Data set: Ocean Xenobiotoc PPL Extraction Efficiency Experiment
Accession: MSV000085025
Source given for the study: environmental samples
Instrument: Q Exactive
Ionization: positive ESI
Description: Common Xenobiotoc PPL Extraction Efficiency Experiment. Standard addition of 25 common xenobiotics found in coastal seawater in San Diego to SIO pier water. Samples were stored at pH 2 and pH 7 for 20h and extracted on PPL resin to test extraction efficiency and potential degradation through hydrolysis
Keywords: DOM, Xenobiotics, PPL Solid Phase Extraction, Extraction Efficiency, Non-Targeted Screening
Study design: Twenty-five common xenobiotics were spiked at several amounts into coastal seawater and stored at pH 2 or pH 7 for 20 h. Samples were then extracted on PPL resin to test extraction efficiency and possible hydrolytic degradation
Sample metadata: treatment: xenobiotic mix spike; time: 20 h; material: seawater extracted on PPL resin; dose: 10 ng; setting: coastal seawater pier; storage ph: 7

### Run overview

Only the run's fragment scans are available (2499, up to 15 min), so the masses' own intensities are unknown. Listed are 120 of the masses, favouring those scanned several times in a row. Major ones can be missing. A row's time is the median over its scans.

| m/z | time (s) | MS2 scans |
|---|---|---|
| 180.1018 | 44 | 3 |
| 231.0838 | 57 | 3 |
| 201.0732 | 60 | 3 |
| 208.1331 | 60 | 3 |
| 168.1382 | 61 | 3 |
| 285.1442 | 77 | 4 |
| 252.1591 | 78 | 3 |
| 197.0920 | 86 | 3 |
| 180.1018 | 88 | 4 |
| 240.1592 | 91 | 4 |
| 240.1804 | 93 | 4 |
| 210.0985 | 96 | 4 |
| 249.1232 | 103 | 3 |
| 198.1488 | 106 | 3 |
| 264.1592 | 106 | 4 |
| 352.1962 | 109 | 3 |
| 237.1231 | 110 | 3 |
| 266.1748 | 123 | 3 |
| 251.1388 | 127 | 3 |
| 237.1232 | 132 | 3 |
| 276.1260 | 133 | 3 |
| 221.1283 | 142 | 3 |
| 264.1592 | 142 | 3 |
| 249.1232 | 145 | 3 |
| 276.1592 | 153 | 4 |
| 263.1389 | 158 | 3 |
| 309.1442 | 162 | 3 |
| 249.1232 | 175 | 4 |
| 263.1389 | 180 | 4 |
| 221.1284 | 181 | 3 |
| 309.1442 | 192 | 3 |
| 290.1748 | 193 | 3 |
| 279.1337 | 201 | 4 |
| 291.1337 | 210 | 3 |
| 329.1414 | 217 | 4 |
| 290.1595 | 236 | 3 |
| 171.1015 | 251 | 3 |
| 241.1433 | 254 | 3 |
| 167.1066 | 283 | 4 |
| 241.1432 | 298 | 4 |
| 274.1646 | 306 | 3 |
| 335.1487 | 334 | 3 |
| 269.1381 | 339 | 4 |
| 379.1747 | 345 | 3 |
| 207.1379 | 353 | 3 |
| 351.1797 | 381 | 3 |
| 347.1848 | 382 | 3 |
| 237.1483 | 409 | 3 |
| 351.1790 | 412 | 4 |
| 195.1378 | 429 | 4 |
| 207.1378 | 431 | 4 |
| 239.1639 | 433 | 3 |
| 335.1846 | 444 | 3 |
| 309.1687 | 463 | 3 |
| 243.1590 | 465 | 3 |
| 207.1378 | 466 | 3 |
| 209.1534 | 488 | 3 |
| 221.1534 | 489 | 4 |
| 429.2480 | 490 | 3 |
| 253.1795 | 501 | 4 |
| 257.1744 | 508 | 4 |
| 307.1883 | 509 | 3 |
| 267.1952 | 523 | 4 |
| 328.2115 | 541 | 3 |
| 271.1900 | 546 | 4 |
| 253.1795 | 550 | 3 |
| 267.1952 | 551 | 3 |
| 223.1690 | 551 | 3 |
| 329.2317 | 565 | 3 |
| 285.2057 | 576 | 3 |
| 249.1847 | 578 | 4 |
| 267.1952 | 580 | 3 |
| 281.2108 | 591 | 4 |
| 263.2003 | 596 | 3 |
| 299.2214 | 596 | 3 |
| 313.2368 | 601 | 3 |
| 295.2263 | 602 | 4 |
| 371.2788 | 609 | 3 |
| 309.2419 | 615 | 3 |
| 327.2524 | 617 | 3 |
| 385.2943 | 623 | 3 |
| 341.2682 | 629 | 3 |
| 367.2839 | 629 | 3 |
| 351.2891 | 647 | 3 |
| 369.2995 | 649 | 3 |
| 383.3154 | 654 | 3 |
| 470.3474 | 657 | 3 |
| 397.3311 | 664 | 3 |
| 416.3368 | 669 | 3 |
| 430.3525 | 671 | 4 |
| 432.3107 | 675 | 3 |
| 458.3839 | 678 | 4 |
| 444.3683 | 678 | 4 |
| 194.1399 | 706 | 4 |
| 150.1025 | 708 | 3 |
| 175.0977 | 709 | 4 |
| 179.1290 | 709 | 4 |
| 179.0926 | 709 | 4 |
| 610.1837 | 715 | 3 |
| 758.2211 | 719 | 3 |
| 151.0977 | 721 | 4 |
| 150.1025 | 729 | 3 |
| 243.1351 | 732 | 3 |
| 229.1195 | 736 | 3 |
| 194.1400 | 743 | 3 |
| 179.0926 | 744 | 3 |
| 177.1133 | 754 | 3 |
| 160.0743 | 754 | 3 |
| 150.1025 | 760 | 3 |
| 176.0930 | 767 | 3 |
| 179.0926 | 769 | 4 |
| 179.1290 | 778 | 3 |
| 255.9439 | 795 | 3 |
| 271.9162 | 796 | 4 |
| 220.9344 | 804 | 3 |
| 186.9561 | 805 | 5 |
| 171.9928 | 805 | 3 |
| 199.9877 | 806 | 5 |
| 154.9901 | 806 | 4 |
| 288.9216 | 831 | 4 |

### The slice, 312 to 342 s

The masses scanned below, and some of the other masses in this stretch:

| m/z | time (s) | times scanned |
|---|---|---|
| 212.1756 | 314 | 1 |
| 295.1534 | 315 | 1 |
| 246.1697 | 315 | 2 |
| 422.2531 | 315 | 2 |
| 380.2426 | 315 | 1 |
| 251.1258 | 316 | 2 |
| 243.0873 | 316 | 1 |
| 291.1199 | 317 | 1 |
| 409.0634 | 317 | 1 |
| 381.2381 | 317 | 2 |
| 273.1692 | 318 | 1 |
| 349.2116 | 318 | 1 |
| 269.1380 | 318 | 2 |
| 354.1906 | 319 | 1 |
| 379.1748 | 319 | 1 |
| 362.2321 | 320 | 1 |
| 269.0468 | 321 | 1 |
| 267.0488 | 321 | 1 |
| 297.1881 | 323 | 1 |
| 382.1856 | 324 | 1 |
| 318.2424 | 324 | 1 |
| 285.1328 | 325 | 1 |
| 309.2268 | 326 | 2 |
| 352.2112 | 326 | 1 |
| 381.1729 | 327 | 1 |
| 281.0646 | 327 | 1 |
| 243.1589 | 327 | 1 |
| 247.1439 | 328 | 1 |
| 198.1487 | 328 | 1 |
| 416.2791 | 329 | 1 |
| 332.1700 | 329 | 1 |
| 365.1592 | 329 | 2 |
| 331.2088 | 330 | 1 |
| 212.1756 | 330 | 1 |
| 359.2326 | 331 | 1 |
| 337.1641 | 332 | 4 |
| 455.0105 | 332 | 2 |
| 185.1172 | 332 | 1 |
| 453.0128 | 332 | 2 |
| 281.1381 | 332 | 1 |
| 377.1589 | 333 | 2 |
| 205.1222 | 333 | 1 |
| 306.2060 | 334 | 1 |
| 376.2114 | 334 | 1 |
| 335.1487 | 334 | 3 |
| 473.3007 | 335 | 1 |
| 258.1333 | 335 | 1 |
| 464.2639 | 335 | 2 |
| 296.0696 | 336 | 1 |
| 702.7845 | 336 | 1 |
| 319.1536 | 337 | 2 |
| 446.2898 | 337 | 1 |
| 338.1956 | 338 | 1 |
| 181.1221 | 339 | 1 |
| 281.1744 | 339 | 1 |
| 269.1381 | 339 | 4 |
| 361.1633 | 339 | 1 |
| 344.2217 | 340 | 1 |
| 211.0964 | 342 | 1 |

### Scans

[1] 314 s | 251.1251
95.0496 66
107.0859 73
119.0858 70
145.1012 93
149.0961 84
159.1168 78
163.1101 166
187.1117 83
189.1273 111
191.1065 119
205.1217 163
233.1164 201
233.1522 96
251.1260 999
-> Likely formula C12H20O4 ([M+Na]+, ion C12H20NaO4+).
Assigned peaks:
- m/z 251.1260 precursor
- m/z 191.1065 C12H15O2+
- m/z 163.1101 C9H16NaO+ (C3H4O3 lost)
- m/z 159.1168 C12H15+
- m/z 149.0961 C10H13O+
- m/z 145.1012 C11H13+
- m/z 119.0858 C9H11+
- m/z 107.0859 C8H11+
- m/z 95.0496 C6H7O+

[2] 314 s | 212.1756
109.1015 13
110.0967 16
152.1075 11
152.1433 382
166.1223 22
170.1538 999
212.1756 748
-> Likely formula C11H21N3O ([M+H]+, ion C11H22N3O+).
Assigned peaks:
- m/z 212.1756 precursor
- m/z 170.1538 C10H20NO+ (CH2N2 lost)
- m/z 152.1433 C10H18N+ (CH4N2O lost)

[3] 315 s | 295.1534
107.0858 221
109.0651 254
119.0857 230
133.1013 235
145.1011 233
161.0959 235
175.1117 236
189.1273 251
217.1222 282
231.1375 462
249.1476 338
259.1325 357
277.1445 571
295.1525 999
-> Mass differences fit H2O to 277.1445, 2 H2O to 259.1325, CH2O2 to 249.1476, CH2O2 + H2O to 231.1375. By mass alone: 161.0959 C11H13O+, 145.1011 C11H13+, 119.0857 C9H11+, 109.0651 C7H9O+, 107.0858 C8H11+. Formula: undetermined. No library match.

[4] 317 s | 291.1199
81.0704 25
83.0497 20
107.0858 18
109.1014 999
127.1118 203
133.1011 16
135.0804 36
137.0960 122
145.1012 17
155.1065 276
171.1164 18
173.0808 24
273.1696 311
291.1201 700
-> The ion is C14H20NaO5+. Another ion of the same compound would help confirm this.
Assigned peaks:
- m/z 291.1201 precursor
- m/z 155.1065 C9H15O2+
- m/z 137.0960 C9H13O+
- m/z 127.1118 C8H15O+
- m/z 109.1014 C8H13+

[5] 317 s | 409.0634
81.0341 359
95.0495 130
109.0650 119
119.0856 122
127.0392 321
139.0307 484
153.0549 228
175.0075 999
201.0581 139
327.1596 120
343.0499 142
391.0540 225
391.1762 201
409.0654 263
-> Formula only (level 4): C14H10F2N8O3S, [M+H]+.
Assigned peaks:
- m/z 409.0654 precursor
- m/z 391.0540 C14H9F2N8O2S+ (H2O lost)
- m/z 343.0499 C13H5F2N8O2+
- m/z 109.0650 C7H9O+

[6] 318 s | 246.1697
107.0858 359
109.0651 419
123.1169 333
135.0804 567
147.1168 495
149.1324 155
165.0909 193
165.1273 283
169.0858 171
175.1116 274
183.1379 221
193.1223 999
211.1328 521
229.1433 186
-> Elutes with scan 1, and the two masses fit one molecule, C12H20O4, as [M+Na]+ there and [M+NH4]+ here. The ion is then C12H24NO4+.
Assigned peaks:
- m/z 229.1433 C12H21O4+ (NH3 lost)
- m/z 211.1328 C12H19O3+ (H2O + NH3 lost)
- m/z 193.1223 C12H17O2+ (2 H2O + NH3 lost)
- m/z 183.1379 C11H19O2+ (CH5NO2 lost)
- m/z 175.1116 C12H15O+
- m/z 169.0858 C9H13O3+
- m/z 165.1273 C11H17O+
- m/z 165.0909 C10H13O2+
- m/z 149.1324 C11H17+
- m/z 147.1168 C11H15+
- m/z 135.0804 C9H11O+
- m/z 123.1169 C9H15+
- m/z 109.0651 C7H9O+
- m/z 107.0858 C8H11+
Candidates for C12H20O4 [M+NH4]+, with the chance of each:
- 15% 4-hydroxy-3,5-dimethyl-6-[(2S)-4-oxopentan-2-yl]oxan-2-one, CC(=O)CC(C)C1OC(=O)C(C)C(O)C1C
- 85% other

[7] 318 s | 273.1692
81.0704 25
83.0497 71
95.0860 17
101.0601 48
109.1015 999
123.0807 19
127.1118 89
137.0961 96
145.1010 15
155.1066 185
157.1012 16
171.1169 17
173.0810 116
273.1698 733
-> Best ion formula, uncertain: C14H25O5+.
Assigned peaks:
- m/z 273.1698 precursor
- m/z 173.0810 C8H13O4+
- m/z 155.1066 C9H15O2+
- m/z 137.0961 C9H13O+
- m/z 127.1118 C8H15O+
- m/z 109.1015 C8H13+
- m/z 101.0601 C5H9O2+
- m/z 83.0497 C5H7O+

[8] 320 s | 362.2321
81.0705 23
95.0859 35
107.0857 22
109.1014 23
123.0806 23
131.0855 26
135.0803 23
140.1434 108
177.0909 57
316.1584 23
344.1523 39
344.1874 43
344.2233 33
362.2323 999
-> The ion is C21H32NO4+.
Assigned peaks:
- m/z 362.2323 precursor
- m/z 344.2233 C21H30NO3+ (H2O lost)
- m/z 177.0909 C11H13O2+
- m/z 140.1434 C9H18N+
- m/z 135.0803 C9H11O+
- m/z 131.0855 C10H11+
- m/z 109.1014 C8H13+
- m/z 107.0857 C8H11+
- m/z 95.0859 C7H11+
- m/z 81.0705 C6H9+

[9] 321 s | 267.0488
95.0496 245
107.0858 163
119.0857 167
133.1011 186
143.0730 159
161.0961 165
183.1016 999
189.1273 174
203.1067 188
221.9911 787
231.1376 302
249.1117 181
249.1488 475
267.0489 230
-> The ion is C12H16BrN2+. A better scan would help confirm this. Much of the strong signal is not assigned to this ion.

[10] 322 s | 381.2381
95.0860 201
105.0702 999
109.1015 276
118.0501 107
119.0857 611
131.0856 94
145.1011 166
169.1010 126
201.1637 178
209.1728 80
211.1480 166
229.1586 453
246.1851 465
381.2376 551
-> Tentative formulas, best first: C20H33N2O5+, score 0.70. Top candidate: [M+H]+ of C20H32N2O5. Under C20H33N2O5+: assigned product ions: 246.1851 C16H24NO+, 229.1586 C16H21O+, 201.1637 C15H21+, 169.1010 C13H13+, 145.1011 C11H13+, 131.0856 C10H11+, 119.0857 C9H11+, 118.0501 C4H8NO3+, 109.1015 C8H13+, 105.0702 C8H9+, 95.0860 C7H11+. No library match.

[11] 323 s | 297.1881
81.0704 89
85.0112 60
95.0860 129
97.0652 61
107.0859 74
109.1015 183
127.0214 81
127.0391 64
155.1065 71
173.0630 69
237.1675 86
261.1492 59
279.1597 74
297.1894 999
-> Mass differences fit C2H4O2 to 237.1675. Tentative formulas, best first: C17H29O2S+, score 0.64. Under C17H29O2S+: fragment formulas: 237.1675 C15H25S+, 173.0630 C8H13O2S+, 155.1065 C9H15O2+, 127.0214 C6H7OS+, 109.1015 C8H13+, 107.0859 C8H11+, 97.0652 C6H9O+, 95.0860 C7H11+, 85.0112 C4H5S+, 81.0704 C6H9+. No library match.

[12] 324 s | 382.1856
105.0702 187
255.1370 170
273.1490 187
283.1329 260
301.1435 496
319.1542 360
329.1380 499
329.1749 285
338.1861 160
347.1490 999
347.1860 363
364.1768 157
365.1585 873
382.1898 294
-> Likely formula C19H24O7 ([M+NH4]+, ion C19H28NO7+).
Assigned peaks:
- m/z 382.1898 precursor
- m/z 364.1768 C19H26NO6+ (H2O lost)
- m/z 347.1490 C19H23O6+ (H2O + NH3 lost)
- m/z 319.1542 C18H23O5+ (CH5NO2 lost)
- m/z 301.1435 C18H21O4+
- m/z 283.1329 C18H19O3+
- m/z 273.1490 C17H21O3+
- m/z 105.0702 C8H9+

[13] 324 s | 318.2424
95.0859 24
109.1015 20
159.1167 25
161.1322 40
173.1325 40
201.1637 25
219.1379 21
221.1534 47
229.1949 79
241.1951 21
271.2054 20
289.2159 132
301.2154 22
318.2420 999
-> Likely formula C20H31NO2 ([M+H]+, ion C20H32NO2+).
Assigned peaks:
- m/z 318.2420 precursor
- m/z 289.2159 C19H29O2+ (CH3N lost)
- m/z 271.2054 C19H27O+ (CH5NO lost)
- m/z 241.1951 C18H25+ (C2H7NO2 lost)
- m/z 229.1949 C17H25+ (C3H7NO2 lost)
- m/z 221.1534 C14H21O2+ (C6H11N lost)
- m/z 219.1379 C14H19O2+ (C6H13N lost)
- m/z 201.1637 C15H21+
- m/z 173.1325 C13H17+
- m/z 161.1322 C12H17+
- m/z 159.1167 C12H15+
- m/z 109.1015 C8H13+
- m/z 95.0859 C7H11+

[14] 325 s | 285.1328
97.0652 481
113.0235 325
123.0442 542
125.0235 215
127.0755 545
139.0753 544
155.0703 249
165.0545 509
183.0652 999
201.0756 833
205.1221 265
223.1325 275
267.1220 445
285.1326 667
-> The ion is C14H21O6+.
Assigned peaks:
- m/z 285.1326 precursor
- m/z 223.1325 C13H19O3+ (CH2O3 lost)
- m/z 205.1221 C13H17O2+ (CH4O4 lost)
- m/z 201.0756 C9H13O5+ (C5H8O lost)
- m/z 183.0652 C9H11O4+
- m/z 165.0545 C9H9O3+
- m/z 155.0703 C8H11O3+
- m/z 139.0753 C8H11O2+
- m/z 127.0755 C7H11O2+
- m/z 125.0235 C6H5O3+
- m/z 123.0442 C7H7O2+
- m/z 113.0235 C5H5O3+
- m/z 97.0652 C6H9O+

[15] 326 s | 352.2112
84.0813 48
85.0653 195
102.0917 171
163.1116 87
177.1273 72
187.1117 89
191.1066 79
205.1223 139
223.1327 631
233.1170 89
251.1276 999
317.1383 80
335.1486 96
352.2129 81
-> The ion is C19H30NO5+.
Assigned peaks:
- m/z 352.2129 precursor
- m/z 251.1276 C14H19O4+
- m/z 233.1170 C14H17O3+
- m/z 223.1327 C13H19O3+
- m/z 205.1223 C13H17O2+
- m/z 191.1066 C12H15O2+
- m/z 187.1117 C13H15O+
- m/z 177.1273 C12H17O+
- m/z 163.1116 C11H15O+
- m/z 85.0653 C5H9O+

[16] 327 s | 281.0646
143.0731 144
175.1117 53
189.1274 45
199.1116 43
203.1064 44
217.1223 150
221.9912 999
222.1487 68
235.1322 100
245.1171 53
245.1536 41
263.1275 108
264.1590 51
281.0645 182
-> The ion is C13H18BrN2+.
Assigned peaks:
- m/z 281.0645 precursor
- m/z 221.9912 C10H9BrN+ (C3H9N lost)
- m/z 143.0731 C10H9N+•
Candidates for C13H18BrN2 [M]+, with the chance of each:
- 7% 2-(5-bromo-1H-indol-3-yl)ethyl-trimethylazanium, C[N+](C)(C)CCc1c[nH]c2ccc(Br)cc12
- 6% C[N+](C)(C)CCc1c[nH]c2cc(Br)ccc12 (in silico)
- 87% other

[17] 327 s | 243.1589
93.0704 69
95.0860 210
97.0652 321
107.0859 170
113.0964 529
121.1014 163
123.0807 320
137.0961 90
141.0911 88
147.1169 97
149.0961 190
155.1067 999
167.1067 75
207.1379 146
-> Likely formula C13H22O4 ([M+H]+, ion C13H23O4+).
Assigned peaks:
- m/z 207.1379 C13H19O2+ (2 H2O lost)
- m/z 167.1067 C10H15O2+ (C3H8O2 lost)
- m/z 155.1067 C9H15O2+ (C4H8O2 lost)
- m/z 149.0961 C10H13O+
- m/z 147.1169 C11H15+
- m/z 141.0911 C8H13O2+
- m/z 137.0961 C9H13O+
- m/z 113.0964 C7H13O+
- m/z 107.0859 C8H11+
- m/z 97.0652 C6H9O+
- m/z 95.0860 C7H11+
- m/z 93.0704 C7H9+

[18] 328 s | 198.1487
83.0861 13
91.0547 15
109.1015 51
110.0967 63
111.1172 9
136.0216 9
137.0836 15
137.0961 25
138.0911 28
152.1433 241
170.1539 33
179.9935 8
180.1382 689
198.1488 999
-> The ion is C11H20NO2+.
Assigned peaks:
- m/z 198.1488 precursor
- m/z 180.1382 C11H18NO+ (H2O lost)
- m/z 170.1539 C10H20NO+ (CO lost)
- m/z 152.1433 C10H18N+ (CH2O2 lost)
- m/z 138.0911 C8H12NO+ (C3H8O lost)
- m/z 110.0967 C7H12N+ (C4H8O2 lost)
- m/z 109.1015 C8H13+ (C3H7NO2 lost)

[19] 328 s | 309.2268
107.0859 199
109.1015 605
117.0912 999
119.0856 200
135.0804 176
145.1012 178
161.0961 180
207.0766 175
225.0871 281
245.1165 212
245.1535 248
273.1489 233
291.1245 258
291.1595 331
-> Best ion formula, uncertain: C15H33O6+.
Assigned peaks:
- m/z 161.0961 C11H13O+
- m/z 145.1012 C11H13+
- m/z 135.0804 C9H11O+
- m/z 119.0856 C9H11+
- m/z 117.0912 C6H13O2+
- m/z 109.1015 C8H13+
- m/z 107.0859 C8H11+

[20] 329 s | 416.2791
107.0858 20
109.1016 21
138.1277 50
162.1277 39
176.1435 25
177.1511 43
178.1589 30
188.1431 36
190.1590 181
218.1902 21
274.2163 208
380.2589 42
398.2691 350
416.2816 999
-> Likely formula C25H37NO4 ([M+H]+, ion C25H38NO4+).
Assigned peaks:
- m/z 416.2816 precursor
- m/z 398.2691 C25H36NO3+ (H2O lost)
- m/z 380.2589 C25H34NO2+ (2 H2O lost)
- m/z 274.2163 C18H28NO+
- m/z 218.1902 C15H24N+
- m/z 190.1590 C13H20N+
- m/z 188.1431 C13H18N+
- m/z 178.1589 C12H20N+
- m/z 177.1511 C12H19N+•
- m/z 176.1435 C12H18N+
- m/z 162.1277 C11H16N+
- m/z 138.1277 C9H16N+
- m/z 109.1016 C8H13+
- m/z 107.0858 C8H11+
Candidates for C25H37NO4 [M+H]+, with the chance of each:
- 9% Phomacin C, CC1=CC2C=C(C)C(C)C3C(CC(C)C)NC(=O)C23C(=O)C=CC(O)CC(CO)C1
- 4% Cytochrysin B, CC1=CC2C=C(C)C(C)C3C(CC(C)C)NC(=O)C23OC(=O)C=CC(O)CC(C)C1
- 87% other

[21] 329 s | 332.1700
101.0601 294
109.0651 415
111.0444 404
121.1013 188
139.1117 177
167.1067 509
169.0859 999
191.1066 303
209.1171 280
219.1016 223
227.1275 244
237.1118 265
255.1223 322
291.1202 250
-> Likely formula C15H22O7 ([M+NH4]+, ion C15H26NO7+).
Assigned peaks:
- m/z 255.1223 C13H19O5+ (C2H7NO2 lost)
- m/z 237.1118 C13H17O4+
- m/z 227.1275 C12H19O4+
- m/z 219.1016 C13H15O3+
- m/z 209.1171 C12H17O3+
- m/z 191.1066 C12H15O2+
- m/z 169.0859 C9H13O3+
- m/z 167.1067 C10H15O2+
- m/z 139.1117 C9H15O+
- m/z 111.0444 C6H7O2+
- m/z 109.0651 C7H9O+
- m/z 101.0601 C5H9O2+

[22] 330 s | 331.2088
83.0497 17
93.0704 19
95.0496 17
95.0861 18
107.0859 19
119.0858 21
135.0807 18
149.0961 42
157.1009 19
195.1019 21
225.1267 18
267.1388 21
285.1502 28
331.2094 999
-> Likely formula C15H32O6 ([M+Na]+, ion C15H32NaO6+). Another ion of the same compound would help confirm this.
Assigned peaks:
- m/z 331.2094 precursor
- m/z 157.1009 C12H13+
- m/z 149.0961 C10H13O+
- m/z 135.0807 C9H11O+
- m/z 119.0858 C9H11+
- m/z 107.0859 C8H11+
- m/z 95.0861 C7H11+
- m/z 95.0496 C6H7O+
- m/z 93.0704 C7H9+
- m/z 83.0497 C5H7O+

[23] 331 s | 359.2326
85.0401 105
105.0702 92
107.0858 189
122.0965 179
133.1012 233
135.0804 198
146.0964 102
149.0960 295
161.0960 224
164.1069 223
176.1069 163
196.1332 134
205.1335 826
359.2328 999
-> The ion is C21H31N2O3+.
Assigned peaks:
- m/z 359.2328 precursor
- m/z 205.1335 C12H17N2O+
- m/z 196.1332 C11H18NO2+
- m/z 176.1069 C11H14NO+
- m/z 164.1069 C10H14NO+
- m/z 161.0960 C11H13O+
- m/z 149.0960 C10H13O+
- m/z 146.0964 C10H12N+
- m/z 135.0804 C9H11O+
- m/z 122.0965 C8H12N+
- m/z 107.0858 C8H11+
- m/z 105.0702 C8H9+
- m/z 85.0401 C3H5N2O+

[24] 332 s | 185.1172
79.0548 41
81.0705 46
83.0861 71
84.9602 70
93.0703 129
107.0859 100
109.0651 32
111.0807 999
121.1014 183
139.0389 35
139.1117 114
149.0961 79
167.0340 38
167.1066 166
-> Likely formula C10H16O3 ([M+H]+, ion C10H17O3+).
Assigned peaks:
- m/z 167.1066 C10H15O2+ (H2O lost)
- m/z 149.0961 C10H13O+ (2 H2O lost)
- m/z 139.1117 C9H15O+ (CH2O2 lost)
- m/z 111.0807 C7H11O+ (C3H6O2 lost)
- m/z 107.0859 C8H11+ (C2H6O3 lost)
- m/z 93.0703 C7H9+ (C3H8O3 lost)
- m/z 83.0861 C6H11+
- m/z 81.0705 C6H9+
- m/z 79.0548 C6H7+

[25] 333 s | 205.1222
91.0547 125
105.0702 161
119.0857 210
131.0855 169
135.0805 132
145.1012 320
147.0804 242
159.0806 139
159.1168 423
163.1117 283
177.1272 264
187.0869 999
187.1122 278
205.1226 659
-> The ion is C13H17O2+.
Assigned peaks:
- m/z 205.1226 precursor
- m/z 187.1122 C13H15O+ (H2O lost)
- m/z 177.1272 C12H17O+ (CO lost)
- m/z 163.1117 C11H15O+ (C2H2O lost)
- m/z 159.1168 C12H15+ (CH2O2 lost)
- m/z 159.0806 C11H11O+ (C2H6O lost)
- m/z 147.0804 C10H11O+ (C3H6O lost)
- m/z 145.1012 C11H13+ (C2H4O2 lost)
- m/z 135.0805 C9H11O+ (C4H6O lost)
- m/z 131.0855 C10H11+ (C3H6O2 lost)
- m/z 119.0857 C9H11+ (C4H6O2 lost)
- m/z 105.0702 C8H9+
- m/z 91.0547 C7H7+

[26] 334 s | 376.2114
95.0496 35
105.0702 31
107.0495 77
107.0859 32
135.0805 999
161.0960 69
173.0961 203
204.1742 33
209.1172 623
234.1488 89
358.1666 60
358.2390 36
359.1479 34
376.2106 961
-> Likely formula C21H26O5 ([M+NH4]+, ion C21H30NO5+).
Assigned peaks:
- m/z 376.2106 precursor
- m/z 234.1488 C14H20NO2+
- m/z 209.1172 C12H17O3+
- m/z 173.0961 C12H13O+
- m/z 161.0960 C11H13O+
- m/z 135.0805 C9H11O+
- m/z 107.0495 C7H7O+

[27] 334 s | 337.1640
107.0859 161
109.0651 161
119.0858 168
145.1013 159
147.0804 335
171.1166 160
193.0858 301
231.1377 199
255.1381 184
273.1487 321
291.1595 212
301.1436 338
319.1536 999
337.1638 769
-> Likely formula C18H24O6 ([M+H]+, ion C18H25O6+).
Assigned peaks:
- m/z 337.1638 precursor
- m/z 301.1436 C18H21O4+ (2 H2O lost)
- m/z 291.1595 C17H23O4+ (CH2O2 lost)
- m/z 273.1487 C17H21O3+ (CH2O2 + H2O lost)
- m/z 255.1381 C17H19O2+
- m/z 231.1377 C15H19O2+
- m/z 193.0858 C11H13O3+
- m/z 171.1166 C13H15+
- m/z 147.0804 C10H11O+
- m/z 145.1013 C11H13+
- m/z 119.0858 C9H11+
- m/z 109.0651 C7H9O+
- m/z 107.0859 C8H11+

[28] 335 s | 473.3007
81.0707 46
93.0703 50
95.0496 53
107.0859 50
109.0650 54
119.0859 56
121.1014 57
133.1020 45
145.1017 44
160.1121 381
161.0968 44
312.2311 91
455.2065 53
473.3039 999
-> Best ion formula, uncertain: C27H41N2O5+.
Assigned peaks:
- m/z 473.3039 precursor
- m/z 161.0968 C11H13O+
- m/z 160.1121 C11H14N+
- m/z 145.1017 C11H13+
- m/z 119.0859 C9H11+
- m/z 109.0650 C7H9O+
- m/z 107.0859 C8H11+
- m/z 95.0496 C6H7O+
- m/z 93.0703 C7H9+
- m/z 81.0707 C6H9+

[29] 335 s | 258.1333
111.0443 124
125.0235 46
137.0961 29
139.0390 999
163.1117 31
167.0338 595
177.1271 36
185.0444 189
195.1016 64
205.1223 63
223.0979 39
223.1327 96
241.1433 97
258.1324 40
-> Likely formula C12H16O5 ([M+NH4]+, ion C12H20NO5+).
Assigned peaks:
- m/z 258.1324 precursor
- m/z 195.1016 C11H15O3+ (CH5NO2 lost)
- m/z 185.0444 C8H9O5+ (C4H11N lost)
- m/z 139.0390 C7H7O3+
- m/z 125.0235 C6H5O3+
- m/z 111.0443 C6H7O2+

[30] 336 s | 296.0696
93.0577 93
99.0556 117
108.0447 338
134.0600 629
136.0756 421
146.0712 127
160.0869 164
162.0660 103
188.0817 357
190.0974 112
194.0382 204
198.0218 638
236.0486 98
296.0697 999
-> Putatively Acetyl-sulfamethoxazole (C12H13N3O4S, [M+H]+): CC(=O)Nc1ccc(S(=O)(=O)Nc2cc(C)on2)cc1.
Assigned peaks:
- m/z 296.0697 precursor
- m/z 236.0486 C10H10N3O2S+ (C2H4O2 lost)
- m/z 198.0218 C8H8NO3S+ (C4H6N2O lost)
- m/z 194.0382 C8H8N3OS+
- m/z 190.0974 C10H12N3O+
- m/z 188.0817 C10H10N3O+
- m/z 162.0660 C8H8N3O+
- m/z 160.0869 C9H10N3+
- m/z 146.0712 C8H8N3+
- m/z 136.0756 C8H10NO+
- m/z 134.0600 C8H8NO+
- m/z 108.0447 C6H6NO+
- m/z 99.0556 C4H7N2O+
- m/z 93.0577 C6H7N+•

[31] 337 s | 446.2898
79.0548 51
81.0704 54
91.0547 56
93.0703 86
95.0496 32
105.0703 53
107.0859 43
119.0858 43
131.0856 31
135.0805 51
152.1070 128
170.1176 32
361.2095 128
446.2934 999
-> Best ion formula, uncertain: C26H40NO5+.
Assigned peaks:
- m/z 446.2934 precursor
- m/z 170.1176 C9H16NO2+
- m/z 152.1070 C9H14NO+
- m/z 135.0805 C9H11O+
- m/z 131.0856 C10H11+
- m/z 119.0858 C9H11+
- m/z 107.0859 C8H11+
- m/z 105.0703 C8H9+
- m/z 95.0496 C6H7O+
- m/z 93.0703 C7H9+
- m/z 91.0547 C7H7+
- m/z 81.0704 C6H9+
- m/z 79.0548 C6H7+

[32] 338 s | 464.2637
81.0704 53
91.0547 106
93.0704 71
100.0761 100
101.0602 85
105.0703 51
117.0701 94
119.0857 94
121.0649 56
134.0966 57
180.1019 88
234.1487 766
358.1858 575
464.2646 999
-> The ion is C25H38NO7+.
Assigned peaks:
- m/z 464.2646 precursor
- m/z 358.1858 C17H28NO7+
- m/z 234.1487 C14H20NO2+
- m/z 180.1019 C10H14NO2+
- m/z 134.0966 C9H12N+
- m/z 121.0649 C8H9O+
- m/z 119.0857 C9H11+
- m/z 117.0701 C9H9+
- m/z 105.0703 C8H9+
- m/z 101.0602 C5H9O2+
- m/z 100.0761 C5H10NO+
- m/z 93.0704 C7H9+
- m/z 91.0547 C7H7+
- m/z 81.0704 C6H9+

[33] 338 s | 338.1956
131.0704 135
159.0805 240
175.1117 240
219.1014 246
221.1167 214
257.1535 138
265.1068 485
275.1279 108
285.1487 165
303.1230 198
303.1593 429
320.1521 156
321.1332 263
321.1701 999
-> Likely formula C18H24O5 ([M+NH4]+, ion C18H28NO5+).
Assigned peaks:
- m/z 321.1701 C18H25O5+ (NH3 lost)
- m/z 303.1593 C18H23O4+ (H2O + NH3 lost)
- m/z 285.1487 C18H21O3+ (2 H2O + NH3 lost)
- m/z 275.1279 C16H19O4+
- m/z 265.1068 C14H17O5+ (C4H11N lost)
- m/z 257.1535 C17H21O2+
- m/z 221.1167 C13H17O3+
- m/z 219.1014 C13H15O3+
- m/z 175.1117 C12H15O+
- m/z 159.0805 C11H11O+
- m/z 131.0704 C6H11O3+

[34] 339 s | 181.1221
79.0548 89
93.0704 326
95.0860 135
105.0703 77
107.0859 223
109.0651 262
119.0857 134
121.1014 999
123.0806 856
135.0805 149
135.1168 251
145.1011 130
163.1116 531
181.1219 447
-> The ion is C11H17O2+.
Assigned peaks:
- m/z 181.1219 precursor
- m/z 163.1116 C11H15O+ (H2O lost)
- m/z 145.1011 C11H13+ (2 H2O lost)
- m/z 135.1168 C10H15+ (CH2O2 lost)
- m/z 135.0805 C9H11O+ (C2H6O lost)
- m/z 119.0857 C9H11+ (C2H6O2 lost)
- m/z 109.0651 C7H9O+ (C4H8O lost)
- m/z 107.0859 C8H11+ (C3H6O2 lost)
- m/z 105.0703 C8H9+ (C3H8O2 lost)
- m/z 95.0860 C7H11+ (C4H6O2 lost)
- m/z 93.0704 C7H9+ (C4H8O2 lost)
- m/z 79.0548 C6H7+

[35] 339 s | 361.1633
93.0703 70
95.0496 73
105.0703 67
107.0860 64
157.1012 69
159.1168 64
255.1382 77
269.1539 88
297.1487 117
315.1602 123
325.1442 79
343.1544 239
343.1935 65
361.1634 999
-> The ion is C20H25O6+.
Assigned peaks:
- m/z 361.1634 precursor
- m/z 343.1544 C20H23O5+ (H2O lost)
- m/z 325.1442 C20H21O4+ (2 H2O lost)
- m/z 315.1602 C19H23O4+ (CH2O2 lost)
- m/z 297.1487 C19H21O3+ (CH2O2 + H2O lost)
- m/z 269.1539 C18H21O2+ (C2H4O4 lost)
- m/z 255.1382 C17H19O2+
- m/z 159.1168 C12H15+
- m/z 157.1012 C12H13+
- m/z 107.0860 C8H11+
- m/z 105.0703 C8H9+
- m/z 95.0496 C6H7O+
- m/z 93.0703 C7H9+

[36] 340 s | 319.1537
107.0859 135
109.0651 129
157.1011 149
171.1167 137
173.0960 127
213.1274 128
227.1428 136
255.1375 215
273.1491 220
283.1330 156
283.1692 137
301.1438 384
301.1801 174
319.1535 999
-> The ion is C18H23O5+.
Assigned peaks:
- m/z 319.1535 precursor
- m/z 301.1438 C18H21O4+ (H2O lost)
- m/z 283.1330 C18H19O3+ (2 H2O lost)
- m/z 273.1491 C17H21O3+ (CH2O2 lost)
- m/z 255.1375 C17H19O2+ (CH2O2 + H2O lost)
- m/z 227.1428 C16H19O+ (C2H4O4 lost)
- m/z 213.1274 C15H17O+
- m/z 173.0960 C12H13O+
- m/z 171.1167 C13H15+
- m/z 157.1011 C12H13+
- m/z 109.0651 C7H9O+
- m/z 107.0859 C8H11+

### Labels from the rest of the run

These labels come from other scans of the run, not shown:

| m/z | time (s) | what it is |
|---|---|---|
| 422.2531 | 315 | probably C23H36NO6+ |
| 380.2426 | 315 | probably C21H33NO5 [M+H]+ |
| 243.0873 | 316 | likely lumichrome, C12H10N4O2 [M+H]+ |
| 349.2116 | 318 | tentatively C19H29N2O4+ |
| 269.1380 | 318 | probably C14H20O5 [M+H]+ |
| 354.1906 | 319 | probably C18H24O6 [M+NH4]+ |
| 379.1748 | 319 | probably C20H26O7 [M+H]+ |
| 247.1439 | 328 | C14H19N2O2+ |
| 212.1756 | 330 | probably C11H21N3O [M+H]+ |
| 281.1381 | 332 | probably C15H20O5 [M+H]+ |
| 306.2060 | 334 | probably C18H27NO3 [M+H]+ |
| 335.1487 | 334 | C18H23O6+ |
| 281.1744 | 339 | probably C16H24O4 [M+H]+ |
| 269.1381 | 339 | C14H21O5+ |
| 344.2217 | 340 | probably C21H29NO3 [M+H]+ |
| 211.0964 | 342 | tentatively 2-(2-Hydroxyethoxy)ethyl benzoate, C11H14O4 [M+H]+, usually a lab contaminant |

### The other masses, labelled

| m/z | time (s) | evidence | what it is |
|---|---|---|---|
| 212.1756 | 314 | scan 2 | probably C11H21N3O [M+H]+ |
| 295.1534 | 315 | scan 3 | unlabelled |
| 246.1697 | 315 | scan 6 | probably C12H20O4 [M+NH4]+ |
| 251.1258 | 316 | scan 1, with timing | probably [M+Na]+ of the molecule that gives 246.1697 (C12H20O4) |
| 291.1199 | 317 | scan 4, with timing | probably [M+Na]+ of the molecule that gives 269.1380 (C14H20O5) |
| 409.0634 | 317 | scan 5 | probably C14H10F2N8O3S [M+H]+ |
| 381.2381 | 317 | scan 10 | unlabelled |
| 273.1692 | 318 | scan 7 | tentatively C14H25O5+ |
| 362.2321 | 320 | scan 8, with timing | probably [M+H-H2O]+ of the molecule that gives 380.2426 (C21H33NO5) |
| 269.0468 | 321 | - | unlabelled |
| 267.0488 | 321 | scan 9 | probably C12H16BrN2+ (the spectrum may be mixed) |
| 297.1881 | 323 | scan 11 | unlabelled |
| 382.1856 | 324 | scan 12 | probably C19H24O7 [M+NH4]+ |
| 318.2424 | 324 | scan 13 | probably C20H31NO2 [M+H]+ |
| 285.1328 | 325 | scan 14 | C14H21O6+ |
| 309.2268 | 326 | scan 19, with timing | probably [M+H]+ of the molecule that gives 331.2088 (C15H32O6) |
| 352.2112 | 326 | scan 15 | C19H30NO5+ |
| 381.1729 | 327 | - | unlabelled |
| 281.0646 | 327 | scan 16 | C13H18BrN2+ |
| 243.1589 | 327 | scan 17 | probably C13H22O4 [M+H]+ |
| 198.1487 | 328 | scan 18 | C11H20NO2+ |
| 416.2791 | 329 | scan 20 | probably C25H37NO4 [M+H]+ |
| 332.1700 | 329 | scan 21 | probably C15H22O7 [M+NH4]+ |
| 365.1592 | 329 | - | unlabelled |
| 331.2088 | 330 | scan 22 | probably C15H32O6 [M+Na]+ |
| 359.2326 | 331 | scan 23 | C21H31N2O3+ |
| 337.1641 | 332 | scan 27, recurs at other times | probably C18H24O6 [M+H]+ (perhaps background, or a peak's tail) |
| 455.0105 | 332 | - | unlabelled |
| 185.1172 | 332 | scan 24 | probably C10H16O3 [M+H]+ |
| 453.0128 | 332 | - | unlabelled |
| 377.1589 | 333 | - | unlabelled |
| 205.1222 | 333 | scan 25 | C13H17O2+ |
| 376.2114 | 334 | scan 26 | probably C21H26O5 [M+NH4]+ |
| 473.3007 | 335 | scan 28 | tentatively C27H41N2O5+ |
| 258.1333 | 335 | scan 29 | probably C12H16O5 [M+NH4]+ |
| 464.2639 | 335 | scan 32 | C25H38NO7+ |
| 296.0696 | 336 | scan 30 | putatively Acetyl-sulfamethoxazole, C12H13N3O4S [M+H]+ |
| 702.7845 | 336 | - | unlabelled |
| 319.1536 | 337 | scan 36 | C18H23O5+ |
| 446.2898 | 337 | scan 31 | tentatively C26H40NO5+ |
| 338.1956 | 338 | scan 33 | probably C18H24O5 [M+NH4]+ |
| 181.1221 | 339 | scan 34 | C11H17O2+ |
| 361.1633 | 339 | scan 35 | C20H25O6+ |

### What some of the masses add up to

- At 315 s, 2 masses probably come from one molecule, C12H20O4: 246.1697 [M+NH4]+ and 251.1258 [M+Na]+.
- At 315 s, 2 masses probably come from one molecule, C21H33NO5: 380.2426 [M+H]+ and 362.2321 [M+H-H2O]+.
- At 318 s, 2 masses probably come from one molecule, C14H20O5: 269.1380 [M+H]+ and 291.1199 [M+Na]+.
- At 330 s, 2 masses probably come from one molecule, C15H32O6: 331.2088 [M+Na]+ and 309.2268 [M+H]+.